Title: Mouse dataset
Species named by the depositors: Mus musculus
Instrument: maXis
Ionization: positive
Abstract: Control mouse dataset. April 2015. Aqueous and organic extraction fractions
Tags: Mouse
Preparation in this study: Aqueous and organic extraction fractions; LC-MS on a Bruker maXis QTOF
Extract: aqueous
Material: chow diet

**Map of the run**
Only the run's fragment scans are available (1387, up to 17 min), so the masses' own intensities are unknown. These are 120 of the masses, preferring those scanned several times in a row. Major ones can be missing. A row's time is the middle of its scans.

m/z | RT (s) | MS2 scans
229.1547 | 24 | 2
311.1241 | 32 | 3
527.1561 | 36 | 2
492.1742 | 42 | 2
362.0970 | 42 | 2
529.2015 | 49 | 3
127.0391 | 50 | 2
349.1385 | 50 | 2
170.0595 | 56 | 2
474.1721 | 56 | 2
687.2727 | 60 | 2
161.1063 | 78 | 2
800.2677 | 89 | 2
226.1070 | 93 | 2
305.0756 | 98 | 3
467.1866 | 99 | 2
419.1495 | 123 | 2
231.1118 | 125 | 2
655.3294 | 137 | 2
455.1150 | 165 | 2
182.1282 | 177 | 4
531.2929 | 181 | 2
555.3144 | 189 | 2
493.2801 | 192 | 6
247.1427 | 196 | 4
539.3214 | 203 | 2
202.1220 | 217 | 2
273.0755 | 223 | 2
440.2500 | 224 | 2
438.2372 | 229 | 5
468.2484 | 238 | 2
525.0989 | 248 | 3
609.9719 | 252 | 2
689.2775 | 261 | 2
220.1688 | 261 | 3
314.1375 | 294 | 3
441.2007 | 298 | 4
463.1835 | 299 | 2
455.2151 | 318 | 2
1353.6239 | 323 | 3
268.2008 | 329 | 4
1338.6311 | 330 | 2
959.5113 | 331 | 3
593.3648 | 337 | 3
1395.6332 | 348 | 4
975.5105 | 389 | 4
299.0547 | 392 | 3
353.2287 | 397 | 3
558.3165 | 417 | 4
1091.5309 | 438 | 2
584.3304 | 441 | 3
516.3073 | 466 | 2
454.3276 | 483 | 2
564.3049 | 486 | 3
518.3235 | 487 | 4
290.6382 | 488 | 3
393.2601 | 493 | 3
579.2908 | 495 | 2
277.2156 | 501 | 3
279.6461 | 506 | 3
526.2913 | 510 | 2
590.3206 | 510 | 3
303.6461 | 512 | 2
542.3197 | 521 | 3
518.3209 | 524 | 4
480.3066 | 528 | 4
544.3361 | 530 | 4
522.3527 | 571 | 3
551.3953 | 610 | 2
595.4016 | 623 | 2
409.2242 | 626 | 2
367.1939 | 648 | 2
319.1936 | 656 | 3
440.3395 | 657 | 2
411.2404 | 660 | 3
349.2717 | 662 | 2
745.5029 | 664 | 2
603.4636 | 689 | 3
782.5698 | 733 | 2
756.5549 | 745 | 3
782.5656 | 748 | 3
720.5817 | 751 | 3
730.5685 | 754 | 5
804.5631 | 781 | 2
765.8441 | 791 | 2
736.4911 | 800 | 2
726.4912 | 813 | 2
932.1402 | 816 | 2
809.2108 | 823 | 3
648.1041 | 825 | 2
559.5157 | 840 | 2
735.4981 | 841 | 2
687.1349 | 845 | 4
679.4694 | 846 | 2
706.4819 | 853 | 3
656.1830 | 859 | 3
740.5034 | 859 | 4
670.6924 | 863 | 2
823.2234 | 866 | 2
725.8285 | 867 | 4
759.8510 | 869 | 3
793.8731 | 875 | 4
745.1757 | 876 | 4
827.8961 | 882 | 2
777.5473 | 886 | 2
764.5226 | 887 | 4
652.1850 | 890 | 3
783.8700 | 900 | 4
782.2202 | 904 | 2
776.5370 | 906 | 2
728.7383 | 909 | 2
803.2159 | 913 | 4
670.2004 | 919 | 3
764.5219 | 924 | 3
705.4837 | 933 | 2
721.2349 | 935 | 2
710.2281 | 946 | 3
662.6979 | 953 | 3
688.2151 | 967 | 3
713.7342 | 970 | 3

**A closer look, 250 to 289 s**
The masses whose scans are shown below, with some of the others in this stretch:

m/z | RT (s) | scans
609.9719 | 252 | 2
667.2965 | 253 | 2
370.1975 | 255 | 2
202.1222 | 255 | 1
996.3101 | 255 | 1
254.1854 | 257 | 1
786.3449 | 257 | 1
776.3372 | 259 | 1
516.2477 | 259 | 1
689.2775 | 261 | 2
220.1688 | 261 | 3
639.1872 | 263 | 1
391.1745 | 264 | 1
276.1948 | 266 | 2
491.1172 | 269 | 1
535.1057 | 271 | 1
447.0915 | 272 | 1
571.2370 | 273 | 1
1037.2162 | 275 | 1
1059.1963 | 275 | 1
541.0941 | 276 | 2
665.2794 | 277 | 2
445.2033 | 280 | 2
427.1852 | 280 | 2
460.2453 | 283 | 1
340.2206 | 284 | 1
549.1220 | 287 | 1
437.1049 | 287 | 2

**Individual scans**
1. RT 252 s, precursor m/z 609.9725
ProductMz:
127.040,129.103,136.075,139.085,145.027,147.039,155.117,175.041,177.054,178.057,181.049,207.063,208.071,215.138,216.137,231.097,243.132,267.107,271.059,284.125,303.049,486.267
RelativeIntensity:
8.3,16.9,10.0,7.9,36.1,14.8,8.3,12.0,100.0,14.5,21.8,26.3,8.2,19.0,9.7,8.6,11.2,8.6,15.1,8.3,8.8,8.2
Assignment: Fragments with one fitting formula: 129.103 C6H13N2O+.

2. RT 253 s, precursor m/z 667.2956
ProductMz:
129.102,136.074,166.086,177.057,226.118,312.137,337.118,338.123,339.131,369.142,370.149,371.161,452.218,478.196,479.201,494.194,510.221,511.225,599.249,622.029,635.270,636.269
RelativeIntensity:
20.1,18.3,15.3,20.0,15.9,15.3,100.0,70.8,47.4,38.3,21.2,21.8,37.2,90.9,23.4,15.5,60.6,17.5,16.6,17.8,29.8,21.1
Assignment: Likely formula C34H42N4O10 ([M+H]+, ion C34H43N4O10+). Class: Tetrapyrroles and derivatives.
Fragment ions: m/z 635.270 C33H39N4O9+ (loss of CH4O); m/z 599.249 C33H35N4O7+; m/z 510.221 C27H32N3O7+; m/z 478.196 C26H28N3O6+; m/z 452.218 C25H30N3O5+; m/z 370.149 C17H24NO8+; m/z 338.123 C16H20NO7+; m/z 337.118 C19H17N2O4+; m/z 226.118 C10H16N3O3+; m/z 177.057 C13H7N+•; m/z 166.086 C9H12NO2+; m/z 136.074 C6H8N4+•; m/z 129.102 C6H13N2O+
Ranked candidates for C34H42N4O10 [M+H]+: COC(=O)C1C(=O)c2c([nH]c(CC3NC(=O)C(C)=C3CCO)c2C)C1c1[nH]c(CC2NC(=O)C(C(O)CO)=C2C)c(C)c1CCC(=O)O (in silico) (16%); none of these (84%)

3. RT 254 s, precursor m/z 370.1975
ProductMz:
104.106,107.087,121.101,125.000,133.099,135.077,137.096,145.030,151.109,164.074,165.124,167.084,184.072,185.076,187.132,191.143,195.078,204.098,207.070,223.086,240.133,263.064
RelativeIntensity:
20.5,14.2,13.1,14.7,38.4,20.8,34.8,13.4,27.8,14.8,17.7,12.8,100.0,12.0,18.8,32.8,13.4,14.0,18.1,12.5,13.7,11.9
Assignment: Fragments with one fitting formula: 137.096 C9H13O+, 121.101 C9H13+, 104.106 C5H14NO+. Possible markers: 104.106 (choline).

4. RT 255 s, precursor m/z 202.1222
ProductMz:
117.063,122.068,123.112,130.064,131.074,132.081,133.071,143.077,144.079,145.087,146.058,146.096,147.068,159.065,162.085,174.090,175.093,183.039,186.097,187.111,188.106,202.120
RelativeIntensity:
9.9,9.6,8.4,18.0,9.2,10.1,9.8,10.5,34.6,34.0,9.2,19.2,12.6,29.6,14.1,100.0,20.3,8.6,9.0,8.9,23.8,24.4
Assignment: Likely formula C13H15NO ([M+H]+, ion C13H16NO+).
Fragment ions: m/z 202.120 precursor; m/z 188.106 C12H14NO+ (loss of CH2); m/z 174.090 C11H12NO+ (loss of C2H4); m/z 147.068 C9H9NO+•; m/z 146.096 C10H12N+ (loss of C3H4O); m/z 132.081 C9H10N+ (loss of C4H6O); m/z 130.064 C9H8N+ (loss of C4H8O)
Ranked candidates for C13H15NO [M+H]+: 6-ethoxy-2,4-dimethylquinoline, CCOc1ccc2nc(C)cc(C)c2c1 (15%); O=Cc1cc2c3c(c1)CCCN3CCC2 (8%); none of these (77%)

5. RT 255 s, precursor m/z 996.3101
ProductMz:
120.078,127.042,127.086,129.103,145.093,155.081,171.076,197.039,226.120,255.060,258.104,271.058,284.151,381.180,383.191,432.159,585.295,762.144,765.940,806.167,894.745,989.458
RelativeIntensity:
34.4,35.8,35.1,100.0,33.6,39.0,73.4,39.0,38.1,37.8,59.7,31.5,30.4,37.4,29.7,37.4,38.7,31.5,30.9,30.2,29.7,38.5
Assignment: Fragments with one fitting formula: 171.076 C7H11N2O3+, 129.103 C6H13N2O+.

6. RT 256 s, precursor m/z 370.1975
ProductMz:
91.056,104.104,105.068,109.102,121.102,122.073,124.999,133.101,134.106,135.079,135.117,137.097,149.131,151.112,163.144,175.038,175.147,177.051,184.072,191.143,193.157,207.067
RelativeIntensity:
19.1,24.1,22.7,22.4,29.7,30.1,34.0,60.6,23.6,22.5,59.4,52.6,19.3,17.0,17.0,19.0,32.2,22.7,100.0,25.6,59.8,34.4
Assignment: Fragments with one fitting formula: 163.144 C7H19N2O2+, 151.112 C10H15O+, 149.131 C11H17+, 137.097 C9H13O+, 135.117 C10H15+, 133.101 C10H13+.

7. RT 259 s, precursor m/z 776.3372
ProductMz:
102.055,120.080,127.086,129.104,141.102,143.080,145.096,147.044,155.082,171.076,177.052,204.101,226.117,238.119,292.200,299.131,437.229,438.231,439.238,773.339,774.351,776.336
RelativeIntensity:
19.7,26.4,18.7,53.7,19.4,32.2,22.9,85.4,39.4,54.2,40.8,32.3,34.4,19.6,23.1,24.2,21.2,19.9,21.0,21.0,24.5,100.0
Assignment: Fragments with one fitting formula: 171.076 C7H11N2O3+, 145.096 C6H13N2O2+, 141.102 C7H13N2O+, 120.080 C8H10N+, 102.055 C4H8NO2+. Possible markers: 120.080 (phenylalanine immonium).

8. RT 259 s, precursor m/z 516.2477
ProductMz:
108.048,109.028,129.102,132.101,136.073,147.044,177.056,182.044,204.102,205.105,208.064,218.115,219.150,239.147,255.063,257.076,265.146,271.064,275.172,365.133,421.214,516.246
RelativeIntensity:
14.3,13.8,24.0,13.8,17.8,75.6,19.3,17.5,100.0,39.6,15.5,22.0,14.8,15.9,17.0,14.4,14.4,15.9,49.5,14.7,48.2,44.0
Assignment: Fragments with one fitting formula: 129.102 C6H13N2O+.

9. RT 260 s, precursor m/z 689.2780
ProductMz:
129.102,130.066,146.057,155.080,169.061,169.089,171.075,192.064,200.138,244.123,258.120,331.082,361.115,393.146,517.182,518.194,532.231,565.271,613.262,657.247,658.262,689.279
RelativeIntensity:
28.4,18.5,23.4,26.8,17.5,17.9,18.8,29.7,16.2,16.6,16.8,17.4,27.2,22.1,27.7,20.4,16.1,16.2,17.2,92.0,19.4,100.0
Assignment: Likely formula C34H42N4O10 ([M+Na]+, ion C34H42N4NaO10+). Class: Tetrapyrroles and derivatives. Another ion of the same compound would help confirm this.
Fragment ions: m/z 689.279 precursor; m/z 658.262 C33H39N4NaO9+•; m/z 258.120 C12H17N3NaO2+; m/z 200.138 C7H19N3NaO2+; m/z 192.064 C8H8N4O2+•; m/z 171.075 C7H11N2O3+; m/z 169.089 C12H11N+•; m/z 169.061 C10H10NaO+; m/z 155.080 C7H11N2O2+; m/z 146.057 C7H9NNaO+; m/z 129.102 C6H13N2O+

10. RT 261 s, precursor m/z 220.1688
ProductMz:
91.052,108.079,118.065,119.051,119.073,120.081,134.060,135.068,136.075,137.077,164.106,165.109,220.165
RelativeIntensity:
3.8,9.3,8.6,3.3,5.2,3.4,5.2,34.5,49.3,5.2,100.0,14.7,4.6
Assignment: Tentatively 6-Ethoxy-2,3,4-trimethyl-1,2,3,4-tetrahydroquinoline, CCOc1ccc2c(c1)C(C)CC(C)(C)N2 (C14H21NO, [M+H]+). Class: Quinolines and derivatives.
Fragment ions: m/z 164.106 C10H14NO+ (loss of C4H8); m/z 136.075 C8H10NO+ (loss of C6H12); m/z 135.068 C8H9NO+•; m/z 134.060 C8H8NO+ (loss of C6H14); m/z 118.065 C8H8N+
Ranked candidates for C14H21NO [M+H]+: 6-Ethoxy-2,3,4-trimethyl-1,2,3,4-tetrahydroquinoline, CCOc1ccc2c(c1)C(C)CC(C)(C)N2 (56%); 8-ethoxy-2,2,4-trimethyl-3,4-dihydro-1H-quinoline, CCOc1cccc2c1NC(C)(C)CC2C (22%); 7-ethoxy-2,2,4-trimethyl-3,4-dihydro-1H-quinoline, CCOc1ccc2c(c1)NC(C)(C)CC2C (5%); 7-ethoxy-1,1,3-trimethyl-2,3-dihydroinden-4-amine, CCOc1ccc(N)c2c1C(C)(C)CC2C (4%); none of these (13%)

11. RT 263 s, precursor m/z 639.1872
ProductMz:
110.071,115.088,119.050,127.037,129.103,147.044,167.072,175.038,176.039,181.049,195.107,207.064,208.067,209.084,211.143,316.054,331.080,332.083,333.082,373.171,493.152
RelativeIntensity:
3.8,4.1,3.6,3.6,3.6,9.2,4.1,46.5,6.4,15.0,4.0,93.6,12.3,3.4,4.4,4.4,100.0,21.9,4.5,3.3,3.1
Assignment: Likely formula C29H34O16 ([M+H]+, ion C29H35O16+). Class: Flavonoids.
Fragment ions: m/z 331.080 C17H15O7+; m/z 207.064 C11H11O4+; m/z 181.049 C9H9O4+; m/z 175.038 C10H7O3+; m/z 147.044 C9H7O2+

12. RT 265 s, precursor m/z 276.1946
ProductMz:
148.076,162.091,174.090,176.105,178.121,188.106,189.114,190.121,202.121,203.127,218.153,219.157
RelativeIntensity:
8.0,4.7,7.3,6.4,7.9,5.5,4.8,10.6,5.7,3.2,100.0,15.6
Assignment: Likely formula C17H25NO2 ([M+H]+, ion C17H26NO2+).
Fragment ions: m/z 218.153 C14H20NO+ (loss of C3H6O); m/z 202.121 C13H16NO+ (loss of C4H10O); m/z 190.121 C12H16NO+ (loss of C5H10O); m/z 188.106 C12H14NO+ (loss of C5H12O); m/z 178.121 C11H16NO+ (loss of C6H10O); m/z 174.090 C11H12NO+; m/z 162.091 C10H12NO+; m/z 148.076 C9H10NO+

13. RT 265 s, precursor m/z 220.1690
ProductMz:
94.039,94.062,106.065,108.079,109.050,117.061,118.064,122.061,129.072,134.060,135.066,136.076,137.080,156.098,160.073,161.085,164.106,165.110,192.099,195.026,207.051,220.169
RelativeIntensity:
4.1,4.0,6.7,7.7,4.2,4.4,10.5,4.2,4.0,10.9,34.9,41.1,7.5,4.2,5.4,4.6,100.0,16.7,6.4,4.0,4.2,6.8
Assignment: Best ion formula, uncertain: C14H22NO+. The call may need more than this one scan.
Fragment ions: m/z 220.169 precursor; m/z 164.106 C10H14NO+ (loss of C4H8); m/z 136.076 C8H10NO+ (loss of C6H12); m/z 134.060 C8H8NO+ (loss of C6H14); m/z 118.064 C8H8N+; m/z 106.065 C7H8N+

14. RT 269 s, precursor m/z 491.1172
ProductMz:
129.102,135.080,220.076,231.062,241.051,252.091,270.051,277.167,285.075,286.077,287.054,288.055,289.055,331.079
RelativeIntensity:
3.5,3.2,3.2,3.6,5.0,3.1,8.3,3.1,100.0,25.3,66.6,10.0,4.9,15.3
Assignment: The ion is C23H23O12+.
Fragment ions: m/z 331.079 C17H15O7+; m/z 289.055 C11H13O9+; m/z 287.054 C15H11O6+; m/z 285.075 C16H13O5+

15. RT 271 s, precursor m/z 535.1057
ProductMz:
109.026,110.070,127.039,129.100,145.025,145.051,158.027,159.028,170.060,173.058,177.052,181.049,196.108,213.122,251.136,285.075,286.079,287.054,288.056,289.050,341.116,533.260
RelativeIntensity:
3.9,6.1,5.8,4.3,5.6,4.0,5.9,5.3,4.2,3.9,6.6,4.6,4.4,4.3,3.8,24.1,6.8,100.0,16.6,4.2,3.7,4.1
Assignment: Likely formula C24H22O14 ([M+H]+, ion C24H23O14+).
Fragment ions: m/z 287.054 C15H11O6+; m/z 285.075 C16H13O5+; m/z 181.049 C9H9O4+; m/z 159.028 C6H7O5+; m/z 127.039 C6H7O3+

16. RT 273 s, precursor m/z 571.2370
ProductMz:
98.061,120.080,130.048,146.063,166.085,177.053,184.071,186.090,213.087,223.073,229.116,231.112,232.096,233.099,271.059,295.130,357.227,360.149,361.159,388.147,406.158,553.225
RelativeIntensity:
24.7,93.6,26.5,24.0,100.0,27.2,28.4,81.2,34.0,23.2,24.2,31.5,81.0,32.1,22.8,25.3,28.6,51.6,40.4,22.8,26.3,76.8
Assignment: Likely formula C28H34N4O9 ([M+H]+, ion C28H35N4O9+). Class: Carboxylic acids and derivatives. This scan alone may not settle the call.
Fragment ions: m/z 553.225 C28H33N4O8+ (loss of H2O); m/z 406.158 C19H24N3O7+; m/z 388.147 C16H24N2O9+•; m/z 360.149 C25H18N3+; m/z 232.096 C13H14NO3+; m/z 231.112 C13H15N2O2+; m/z 223.073 C13H9N3O+•; m/z 213.087 C9H13N2O4+; m/z 186.090 C12H12NO+; m/z 184.071 C7H10N3O3+; m/z 166.085 C9H12NO2+; m/z 120.080 C8H10N+; m/z 98.061 C5H8NO+

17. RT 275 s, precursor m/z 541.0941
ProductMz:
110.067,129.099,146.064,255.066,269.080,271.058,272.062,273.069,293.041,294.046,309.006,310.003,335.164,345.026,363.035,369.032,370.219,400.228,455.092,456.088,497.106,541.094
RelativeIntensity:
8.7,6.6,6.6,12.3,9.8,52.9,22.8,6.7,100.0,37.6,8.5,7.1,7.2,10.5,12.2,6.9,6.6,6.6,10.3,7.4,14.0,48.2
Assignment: [M+Na]+ of C24H22O13; a weak lead is Malonylgenistin, O=C(O)CC(=O)OCC1OC(Oc2cc(O)c3c(=O)c(-c4ccc(O)cc4)coc3c2)C(O)C(O)C1O or something close to it.
Fragment ions: m/z 541.094 precursor; m/z 497.106 C23H22NaO11+ (loss of CO2); m/z 455.092 C21H20NaO10+ (loss of C3H2O3); m/z 363.035 C16H11O10+; m/z 293.041 C15H10NaO5+; m/z 269.080 C16H13O4+
Ranked candidates for C24H22O13 [M+Na]+: Malonylgenistin, O=C(O)CC(=O)OCC1OC(Oc2cc(O)c3c(=O)c(-c4ccc(O)cc4)coc3c2)C(O)C(O)C1O (21%); O=C(O)CC(=O)OCC1OC(Oc2cc(O)c3c(=O)cc(-c4ccc(O)cc4)oc3c2)C(O)C(O)C1O (16%); none of these (63%)

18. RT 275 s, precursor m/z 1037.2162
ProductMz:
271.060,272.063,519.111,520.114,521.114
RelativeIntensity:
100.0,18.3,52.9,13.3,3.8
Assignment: Appears at about the same time as scan 17, and together they fit one molecule, C24H22O13, as [M+Na]+ there and [2M+H]+ here. That would make the ion C48H45O26+.
Fragment ions: m/z 519.111 C24H23O13+; m/z 271.060 C15H11O5+

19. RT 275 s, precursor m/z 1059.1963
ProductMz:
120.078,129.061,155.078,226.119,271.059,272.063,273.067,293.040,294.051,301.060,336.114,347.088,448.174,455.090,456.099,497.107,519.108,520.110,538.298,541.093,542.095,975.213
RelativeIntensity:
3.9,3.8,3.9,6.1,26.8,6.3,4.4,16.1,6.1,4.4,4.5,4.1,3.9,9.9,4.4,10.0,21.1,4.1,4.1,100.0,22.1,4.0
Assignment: Appears at about the same time as scan 17, and the two masses fit one molecule, C24H22O13, as [M+Na]+ there and [2M+Na]+ here. The ion is then C48H44NaO26+.

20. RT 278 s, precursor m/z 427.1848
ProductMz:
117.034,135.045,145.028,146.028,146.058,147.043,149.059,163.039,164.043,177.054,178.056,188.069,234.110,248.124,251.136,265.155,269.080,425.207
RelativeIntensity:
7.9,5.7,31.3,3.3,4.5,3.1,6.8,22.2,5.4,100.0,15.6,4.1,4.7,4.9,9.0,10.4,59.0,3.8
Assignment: Likely formula C23H26N2O6 ([M+H]+, ion C23H27N2O6+).
Fragment ions: m/z 269.080 C16H13O4+; m/z 265.155 C14H21N2O3+; m/z 188.069 C11H10NO2+; m/z 177.054 C10H9O3+; m/z 163.039 C9H7O3+; m/z 149.059 C9H9O2+; m/z 145.028 C9H5O2+; m/z 135.045 C8H7O2+; m/z 117.034 C8H5O+
Ranked candidates for C23H26N2O6 [M+H]+: COc1cc(C=CC(=O)NCCCCNC(=O)C=Cc2ccc(O)c(O)c2)ccc1O (in silico) (20%); none of these (80%)

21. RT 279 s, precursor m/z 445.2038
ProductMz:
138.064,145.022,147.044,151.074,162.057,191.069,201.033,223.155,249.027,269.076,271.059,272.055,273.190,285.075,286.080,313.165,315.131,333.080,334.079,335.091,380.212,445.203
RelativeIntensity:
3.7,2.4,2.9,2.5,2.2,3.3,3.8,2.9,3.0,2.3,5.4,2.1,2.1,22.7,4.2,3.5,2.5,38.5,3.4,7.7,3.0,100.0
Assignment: Likely formula C19H34O10 ([M+Na]+, ion C19H34NaO10+).

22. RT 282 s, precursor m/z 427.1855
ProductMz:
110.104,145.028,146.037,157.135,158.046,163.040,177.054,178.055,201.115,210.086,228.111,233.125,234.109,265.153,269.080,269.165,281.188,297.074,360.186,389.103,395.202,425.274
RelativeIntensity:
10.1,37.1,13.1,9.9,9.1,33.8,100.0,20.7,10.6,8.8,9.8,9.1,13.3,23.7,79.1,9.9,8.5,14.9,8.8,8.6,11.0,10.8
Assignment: Likely formula C23H26N2O6 ([M+H]+, ion C23H27N2O6+).
Fragment ions: m/z 297.074 C17H13O5+; m/z 281.188 C20H25O+; m/z 269.165 C17H21N2O+; m/z 269.080 C16H13O4+; m/z 265.153 C14H21N2O3+; m/z 201.115 C13H15NO+•; m/z 177.054 C10H9O3+; m/z 146.037 C9H6O2+•; m/z 145.028 C9H5O2+

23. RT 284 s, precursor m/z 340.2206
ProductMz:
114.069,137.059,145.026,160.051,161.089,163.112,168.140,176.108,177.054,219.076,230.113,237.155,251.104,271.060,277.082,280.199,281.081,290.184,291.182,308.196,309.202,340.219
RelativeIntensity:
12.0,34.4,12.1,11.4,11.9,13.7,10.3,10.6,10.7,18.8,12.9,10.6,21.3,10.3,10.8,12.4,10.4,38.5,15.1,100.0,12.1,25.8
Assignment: Neutral losses: CH4O to 308.196, C2H4O2 to 280.199.

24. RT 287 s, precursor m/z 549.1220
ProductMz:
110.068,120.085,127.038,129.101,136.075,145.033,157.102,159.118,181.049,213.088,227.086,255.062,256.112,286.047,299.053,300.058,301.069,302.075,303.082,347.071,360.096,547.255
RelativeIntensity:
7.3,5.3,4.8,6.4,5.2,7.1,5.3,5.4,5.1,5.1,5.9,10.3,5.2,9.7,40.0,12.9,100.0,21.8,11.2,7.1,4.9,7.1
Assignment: Likely formula C25H24O14 ([M+H]+, ion C25H25O14+).
Fragment ions: m/z 301.069 C16H13O6+; m/z 299.053 C16H11O6+; m/z 227.086 C18H11+; m/z 181.049 C9H9O4+; m/z 157.102 C12H13+

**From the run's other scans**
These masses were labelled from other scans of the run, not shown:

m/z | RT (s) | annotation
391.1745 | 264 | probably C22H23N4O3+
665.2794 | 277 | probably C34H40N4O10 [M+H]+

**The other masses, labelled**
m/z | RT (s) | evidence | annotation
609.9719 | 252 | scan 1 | no label
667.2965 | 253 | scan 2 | probably C34H42N4O10 [M+H]+
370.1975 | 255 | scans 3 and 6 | no label
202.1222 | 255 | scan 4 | probably C13H15NO [M+H]+
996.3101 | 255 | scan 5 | no label
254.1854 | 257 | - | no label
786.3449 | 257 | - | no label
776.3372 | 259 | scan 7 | no label
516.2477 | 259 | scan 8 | no label
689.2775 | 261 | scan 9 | probably C34H42N4O10 [M+Na]+
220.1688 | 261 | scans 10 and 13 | tentatively 6-Ethoxy-2,3,4-trimethyl-1,2,3,4-tetrahydroquinoline, C14H21NO [M+H]+, usually a lab contaminant
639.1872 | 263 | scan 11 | probably C29H34O16 [M+H]+
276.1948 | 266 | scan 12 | probably C17H25NO2 [M+H]+
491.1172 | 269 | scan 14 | C23H23O12+
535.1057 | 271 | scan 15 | probably C24H22O14 [M+H]+
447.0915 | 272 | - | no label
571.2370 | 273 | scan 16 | probably C28H34N4O9 [M+H]+
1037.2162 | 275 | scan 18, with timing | probably [2M+H]+ of the molecule that gives 541.0941 (tentatively Malonylgenistin or an isomer)
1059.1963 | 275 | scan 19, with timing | probably [2M+Na]+ of the molecule that gives 541.0941 (tentatively Malonylgenistin or an isomer)
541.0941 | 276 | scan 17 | tentatively Malonylgenistin or an isomer, C24H22O13 [M+Na]+
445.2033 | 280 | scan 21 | probably C19H34O10 [M+Na]+
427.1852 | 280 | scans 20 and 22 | probably C23H26N2O6 [M+H]+
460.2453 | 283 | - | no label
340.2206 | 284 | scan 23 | no label
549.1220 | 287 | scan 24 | probably C25H24O14 [M+H]+
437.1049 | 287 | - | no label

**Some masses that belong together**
- At 276 s, 3 masses probably come from one molecule, tentatively Malonylgenistin or an isomer (C24H22O13): 541.0941 [M+Na]+, 1037.2162 [2M+H]+ and 1059.1963 [2M+Na]+.